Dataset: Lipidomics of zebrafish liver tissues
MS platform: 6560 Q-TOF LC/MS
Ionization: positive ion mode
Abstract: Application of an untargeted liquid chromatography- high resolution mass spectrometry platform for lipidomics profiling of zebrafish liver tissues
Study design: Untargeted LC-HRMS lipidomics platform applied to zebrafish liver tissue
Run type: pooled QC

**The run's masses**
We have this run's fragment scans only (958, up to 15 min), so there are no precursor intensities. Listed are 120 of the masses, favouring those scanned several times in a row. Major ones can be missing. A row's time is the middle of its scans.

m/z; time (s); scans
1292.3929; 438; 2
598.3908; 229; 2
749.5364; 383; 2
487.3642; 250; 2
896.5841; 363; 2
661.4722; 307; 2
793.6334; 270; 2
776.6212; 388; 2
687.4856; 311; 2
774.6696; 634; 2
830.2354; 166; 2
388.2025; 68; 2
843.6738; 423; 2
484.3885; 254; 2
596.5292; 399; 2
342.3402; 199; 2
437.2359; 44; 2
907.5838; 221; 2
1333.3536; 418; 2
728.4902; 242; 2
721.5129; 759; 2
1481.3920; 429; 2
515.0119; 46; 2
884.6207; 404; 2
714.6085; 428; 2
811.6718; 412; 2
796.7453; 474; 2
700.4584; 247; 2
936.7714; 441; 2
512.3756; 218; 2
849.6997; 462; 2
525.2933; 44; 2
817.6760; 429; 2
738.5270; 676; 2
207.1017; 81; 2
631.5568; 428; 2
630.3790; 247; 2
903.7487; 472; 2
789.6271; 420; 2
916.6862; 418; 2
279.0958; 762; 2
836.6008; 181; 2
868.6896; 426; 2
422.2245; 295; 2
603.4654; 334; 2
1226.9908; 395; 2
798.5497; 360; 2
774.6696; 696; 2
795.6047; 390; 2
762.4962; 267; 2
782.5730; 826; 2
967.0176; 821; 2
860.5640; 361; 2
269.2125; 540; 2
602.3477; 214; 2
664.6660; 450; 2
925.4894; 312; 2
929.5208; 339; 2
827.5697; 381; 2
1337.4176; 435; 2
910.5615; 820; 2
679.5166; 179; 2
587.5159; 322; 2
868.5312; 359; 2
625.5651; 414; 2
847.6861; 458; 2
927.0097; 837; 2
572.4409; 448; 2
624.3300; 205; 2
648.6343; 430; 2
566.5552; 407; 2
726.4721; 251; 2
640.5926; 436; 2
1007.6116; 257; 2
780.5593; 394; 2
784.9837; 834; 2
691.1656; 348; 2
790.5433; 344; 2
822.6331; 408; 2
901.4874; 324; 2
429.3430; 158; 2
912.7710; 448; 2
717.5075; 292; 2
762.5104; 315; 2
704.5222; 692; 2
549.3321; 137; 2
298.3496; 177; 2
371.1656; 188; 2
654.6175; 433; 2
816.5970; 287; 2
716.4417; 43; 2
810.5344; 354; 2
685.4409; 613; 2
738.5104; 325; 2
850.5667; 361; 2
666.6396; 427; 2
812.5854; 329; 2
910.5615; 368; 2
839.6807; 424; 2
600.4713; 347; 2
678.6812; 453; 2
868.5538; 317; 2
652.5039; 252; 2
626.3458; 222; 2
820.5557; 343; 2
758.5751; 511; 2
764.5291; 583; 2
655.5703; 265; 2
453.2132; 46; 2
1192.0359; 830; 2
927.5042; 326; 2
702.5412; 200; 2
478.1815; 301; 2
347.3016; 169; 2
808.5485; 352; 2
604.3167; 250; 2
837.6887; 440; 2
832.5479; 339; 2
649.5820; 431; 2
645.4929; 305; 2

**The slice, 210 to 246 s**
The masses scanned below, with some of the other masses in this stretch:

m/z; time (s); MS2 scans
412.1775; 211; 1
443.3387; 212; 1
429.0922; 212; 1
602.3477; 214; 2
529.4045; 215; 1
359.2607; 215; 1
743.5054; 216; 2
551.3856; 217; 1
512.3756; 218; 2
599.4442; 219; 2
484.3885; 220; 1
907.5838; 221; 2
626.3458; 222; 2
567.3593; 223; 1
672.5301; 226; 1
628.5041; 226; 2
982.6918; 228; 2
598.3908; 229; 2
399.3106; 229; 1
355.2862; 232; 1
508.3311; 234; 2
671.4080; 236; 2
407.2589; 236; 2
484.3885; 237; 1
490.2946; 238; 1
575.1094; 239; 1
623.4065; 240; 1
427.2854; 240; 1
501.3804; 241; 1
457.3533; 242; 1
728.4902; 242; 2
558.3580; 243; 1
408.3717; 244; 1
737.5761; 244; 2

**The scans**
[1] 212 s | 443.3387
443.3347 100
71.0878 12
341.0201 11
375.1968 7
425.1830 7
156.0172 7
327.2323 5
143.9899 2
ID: The ion is C23H48NaO6+. This ion alone may not settle the call.

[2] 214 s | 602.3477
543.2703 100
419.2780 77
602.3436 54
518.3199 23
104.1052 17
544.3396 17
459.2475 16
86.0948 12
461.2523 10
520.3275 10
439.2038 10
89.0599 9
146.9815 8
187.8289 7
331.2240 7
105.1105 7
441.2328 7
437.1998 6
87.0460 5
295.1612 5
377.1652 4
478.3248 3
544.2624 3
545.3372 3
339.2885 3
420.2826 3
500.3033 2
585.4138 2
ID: Tentatively the lipid PC 20:1;O (C28H54NO9P, [M+Na]+).
Peak assignments: 89.0599 C4H9O2+; 146.9815 C2H5NaO4P+; 331.2240 C19H32NaO3+; 439.2038 C17H37NaO9P+; 518.3199 C24H50NNaO7P+ (loss of C4H4O2); 543.2703 C25H45NaO9P+ (loss of C3H9N); 602.3436 precursor

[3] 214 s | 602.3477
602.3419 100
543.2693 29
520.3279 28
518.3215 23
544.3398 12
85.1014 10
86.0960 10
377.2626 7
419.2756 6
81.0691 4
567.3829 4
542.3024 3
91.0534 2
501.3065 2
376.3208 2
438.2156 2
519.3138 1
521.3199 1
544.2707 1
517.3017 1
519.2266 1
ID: Tentatively the lipid PC 20:1;O (C28H54NO9P, [M+Na]+). A better scan would help confirm this.
Peak assignments: 81.0691 C6H9+; 85.1014 C6H13+; 86.0960 C5H12N+; 91.0534 C7H7+; 376.3208 C24H42NO2+; 419.2756 C23H40NaO5+; 543.2693 C25H45NaO9P+ (loss of C3H9N); 602.3419 precursor

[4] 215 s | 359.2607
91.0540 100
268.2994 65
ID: Tentative composition C23H35O3+.
Peak assignments: 91.0540 C7H7+

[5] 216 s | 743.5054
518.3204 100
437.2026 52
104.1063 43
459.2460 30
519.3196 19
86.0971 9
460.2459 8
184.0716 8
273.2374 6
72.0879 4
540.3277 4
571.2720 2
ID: Small ions: 104.1063 C5H14NO+, 86.0971 C5H12N+. Commonly read as 104.1063 (choline), though other structures fit.

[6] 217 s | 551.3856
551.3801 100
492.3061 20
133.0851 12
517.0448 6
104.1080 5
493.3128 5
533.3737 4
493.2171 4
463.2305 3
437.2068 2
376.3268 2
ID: Tentative formulas, best first: C27H56N2O7P+ 0.44; C29H51N4O6+ 0.11. Precursor loses C3H9N to 492.3061.

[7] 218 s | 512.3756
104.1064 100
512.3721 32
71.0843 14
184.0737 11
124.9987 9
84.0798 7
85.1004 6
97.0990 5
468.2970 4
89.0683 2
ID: Ion C25H55NO7P+, likely [M+H]+ of C25H54NO7P; structure open.
Peak assignments: 84.0798 C5H10N+; 85.1004 C6H13+; 104.1064 C5H14NO+; 124.9987 C2H6O4P+; 184.0737 C5H15NO4P+; 512.3721 precursor

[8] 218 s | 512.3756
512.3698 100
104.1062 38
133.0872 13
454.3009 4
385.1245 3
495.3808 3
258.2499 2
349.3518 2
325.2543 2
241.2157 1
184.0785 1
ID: Ion C25H55NO7P+, likely [M+H]+ of C25H54NO7P; structure open. A better scan would help confirm this.
Peak assignments: 104.1062 C5H14NO+; 512.3698 precursor

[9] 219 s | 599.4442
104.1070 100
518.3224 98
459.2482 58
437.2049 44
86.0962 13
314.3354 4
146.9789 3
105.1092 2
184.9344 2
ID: Small ions: 104.1070 C5H14NO+, 86.0962 C5H12N+. Commonly read as 104.1070 (choline), though other structures fit.

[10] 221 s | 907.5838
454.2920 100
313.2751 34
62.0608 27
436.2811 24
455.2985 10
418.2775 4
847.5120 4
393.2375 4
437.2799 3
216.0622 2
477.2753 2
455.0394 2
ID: The ion is C42H89N2O14P2+.
Peak assignments: 62.0608 C2H8NO+; 436.2811 C21H43NO6P+

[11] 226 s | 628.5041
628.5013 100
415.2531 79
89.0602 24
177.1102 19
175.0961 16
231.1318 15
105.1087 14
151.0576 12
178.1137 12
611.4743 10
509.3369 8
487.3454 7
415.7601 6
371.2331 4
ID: Ion C32H70NO10+, likely [M+NH4]+ of C32H66O10; structure open. A better scan would help confirm this.
Peak assignments: 89.0602 C4H9O2+; 175.0961 C8H15O4+; 415.2531 C18H39O10+; 611.4743 C32H67O10+ (loss of NH3); 628.5013 precursor
Possible structures for C32H66O10 [M+NH4]+ (probability): CCCCCCCCCCCCCCOCCOCCOCCOCCOCCOCCOCCOCCOCCO (31%); CCCCCCCCCCCCC(C)OCCOCCOCCOCCOCCOCCOCCOCCOCCO (in silico) (3%); something else (66%)

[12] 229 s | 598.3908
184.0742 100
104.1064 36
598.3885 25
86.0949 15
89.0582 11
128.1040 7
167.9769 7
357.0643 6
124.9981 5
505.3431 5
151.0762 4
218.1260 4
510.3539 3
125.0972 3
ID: lysophosphatidylcholine; LPC 24:5; C32H56NO7P; [M+H]+. The chain is known only by its carbons and double bonds.
Peak assignments: 104.1064 C5H14NO+; 505.3431 C30H50O4P+ (loss of C2H7NO3); 598.3885 precursor

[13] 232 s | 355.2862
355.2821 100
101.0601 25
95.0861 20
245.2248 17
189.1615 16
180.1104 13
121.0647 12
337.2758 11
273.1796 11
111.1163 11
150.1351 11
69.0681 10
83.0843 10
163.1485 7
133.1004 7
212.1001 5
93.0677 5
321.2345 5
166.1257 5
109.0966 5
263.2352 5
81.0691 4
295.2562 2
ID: The ion is C21H39O4+.
Peak assignments: 81.0691 C6H9+; 83.0843 C6H11+; 95.0861 C7H11+; 101.0601 C5H9O2+; 111.1163 C8H15+; 121.0647 C8H9O+; 133.1004 C10H13+; 163.1485 C12H19+; 245.2248 C18H29+; 263.2352 C18H31O+ (loss of C3H8O3); 355.2821 precursor

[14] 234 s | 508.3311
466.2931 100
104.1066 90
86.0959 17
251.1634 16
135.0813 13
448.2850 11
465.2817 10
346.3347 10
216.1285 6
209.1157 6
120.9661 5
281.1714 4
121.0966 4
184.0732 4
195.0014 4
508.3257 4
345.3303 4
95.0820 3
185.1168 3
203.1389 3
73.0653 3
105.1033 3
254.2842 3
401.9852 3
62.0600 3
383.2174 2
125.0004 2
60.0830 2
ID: Tentative composition C28H46NO7+. The call may need more than this one scan.
Peak assignments: 135.0813 C9H11O+; 209.1157 C12H17O3+; 251.1634 C15H23O3+; 465.2817 C26H41O7+ (loss of C2H5N); 466.2931 C26H42O7+•; 508.3257 precursor

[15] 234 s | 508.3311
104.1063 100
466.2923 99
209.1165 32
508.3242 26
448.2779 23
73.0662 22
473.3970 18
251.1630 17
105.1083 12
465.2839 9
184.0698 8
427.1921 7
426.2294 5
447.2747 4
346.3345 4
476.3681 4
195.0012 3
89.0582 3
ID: Tentative composition C28H46NO7+. The call may need more than this one scan.
Peak assignments: 209.1165 C12H17O3+; 251.1630 C15H23O3+; 447.2747 C26H39O6+ (loss of C2H7NO); 465.2839 C26H41O7+ (loss of C2H5N); 466.2923 C26H42O7+•; 508.3242 precursor

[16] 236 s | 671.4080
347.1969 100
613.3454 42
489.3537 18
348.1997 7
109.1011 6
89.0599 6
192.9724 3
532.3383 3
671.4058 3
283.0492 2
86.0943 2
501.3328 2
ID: Small ions: 109.1011 C8H13+, 89.0599 C4H9O2+.

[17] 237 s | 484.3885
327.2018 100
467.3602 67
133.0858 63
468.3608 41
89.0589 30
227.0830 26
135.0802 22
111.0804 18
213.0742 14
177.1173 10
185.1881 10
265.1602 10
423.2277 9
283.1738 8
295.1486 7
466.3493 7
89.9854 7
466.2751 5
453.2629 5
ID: [M+NH4]+ of C24H50O8; a weak lead is CCCCCCCCCCOCCOCCOCCOCCOCCOCCOCCO or something close to it.
Peak assignments: 89.0589 C4H9O2+; 111.0804 C7H11O+; 133.0858 C6H13O3+; 135.0802 C9H11O+; 283.1738 C12H27O7+; 327.2018 C14H31O8+; 467.3602 C24H51O8+ (loss of NH3)
Possible structures for C24H50O8 [M+NH4]+ (probability): CCCCCCCCCCOCCOCCOCCOCCOCCOCCOCCO (33%); CC(C)CCCCCCCOCCOCCOCCOCCOCCOCCOCCO (6%); something else (61%)

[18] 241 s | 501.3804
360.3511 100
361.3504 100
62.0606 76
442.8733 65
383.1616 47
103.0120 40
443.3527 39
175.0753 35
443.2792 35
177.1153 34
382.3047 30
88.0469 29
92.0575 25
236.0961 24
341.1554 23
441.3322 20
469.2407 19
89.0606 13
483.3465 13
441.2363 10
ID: Small ions: 89.0606 C4H9O2+, 62.0606 C2H8NO+.

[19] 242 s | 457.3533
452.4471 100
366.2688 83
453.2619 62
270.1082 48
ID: The ion is C24H50NaO6+. This ion alone may not settle the call.

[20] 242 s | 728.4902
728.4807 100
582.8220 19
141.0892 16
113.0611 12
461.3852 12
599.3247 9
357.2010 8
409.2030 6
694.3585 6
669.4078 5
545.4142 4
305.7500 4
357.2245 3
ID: Tentative composition C37H72NNaO9P+. A better scan would help confirm this.

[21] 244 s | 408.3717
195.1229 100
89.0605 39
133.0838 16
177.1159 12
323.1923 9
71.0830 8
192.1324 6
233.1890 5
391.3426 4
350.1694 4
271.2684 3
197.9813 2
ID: [M+NH4]+ of C22H46O5; a weak lead is 2-[2-[2-(2-tetradecoxyethoxy)ethoxy]ethoxy]ethanol, CCCCCCCCCCCCCCOCCOCCOCCOCCO or something close to it. A better scan would help confirm this.
Peak assignments: 195.1229 C8H19O5+; 391.3426 C22H47O5+ (loss of NH3)

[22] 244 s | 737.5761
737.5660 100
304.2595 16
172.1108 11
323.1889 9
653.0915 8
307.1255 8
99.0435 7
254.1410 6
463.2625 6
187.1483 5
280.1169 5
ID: Tentative composition C45H78NaO6+. This ion alone may not settle the call.

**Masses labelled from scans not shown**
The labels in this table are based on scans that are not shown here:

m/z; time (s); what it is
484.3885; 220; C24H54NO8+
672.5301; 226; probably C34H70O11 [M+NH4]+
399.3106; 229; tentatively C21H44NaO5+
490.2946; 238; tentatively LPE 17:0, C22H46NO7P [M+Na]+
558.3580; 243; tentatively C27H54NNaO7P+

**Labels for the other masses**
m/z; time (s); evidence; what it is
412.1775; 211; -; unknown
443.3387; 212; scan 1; probably C23H48NaO6+
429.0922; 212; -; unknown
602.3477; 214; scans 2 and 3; tentatively PC 20:1;O, C28H54NO9P [M+Na]+
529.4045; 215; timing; probably [M+NH4]+ of the molecule that gives 512.3756 (C25H54NO7P)
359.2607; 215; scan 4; tentatively C23H35O3+
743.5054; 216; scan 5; unknown
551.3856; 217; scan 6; unknown
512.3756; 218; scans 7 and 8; probably C25H54NO7P [M+H]+
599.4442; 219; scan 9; unknown
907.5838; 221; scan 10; C42H89N2O14P2+
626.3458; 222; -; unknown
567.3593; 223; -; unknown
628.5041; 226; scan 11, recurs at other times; probably C32H66O10 [M+NH4]+ (perhaps background, or a peak's tail)
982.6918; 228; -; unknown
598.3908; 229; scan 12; LPC 24:5, C32H56NO7P [M+H]+
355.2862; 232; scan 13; C21H39O4+
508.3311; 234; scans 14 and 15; tentatively C28H46NO7+
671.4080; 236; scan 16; unknown
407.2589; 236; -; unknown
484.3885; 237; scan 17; tentatively CCCCCCCCCCOCCOCCOCCOCCOCCOCCOCCO or an isomer, C24H50O8 [M+NH4]+, usually a lab contaminant
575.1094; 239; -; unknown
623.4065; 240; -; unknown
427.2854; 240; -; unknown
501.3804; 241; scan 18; unknown
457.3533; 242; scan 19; probably C24H50NaO6+
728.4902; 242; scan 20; tentatively C37H72NNaO9P+
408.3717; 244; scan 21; tentatively 2-[2-[2-(2-tetradecoxyethoxy)ethoxy]ethoxy]ethanol or an isomer, C22H46O5 [M+NH4]+, usually a lab contaminant
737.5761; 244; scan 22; tentatively C45H78NaO6+

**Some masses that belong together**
- At 218 s, 2 masses probably come from one molecule, C25H54NO7P: 512.3756 [M+H]+ and 529.4045 [M+NH4]+.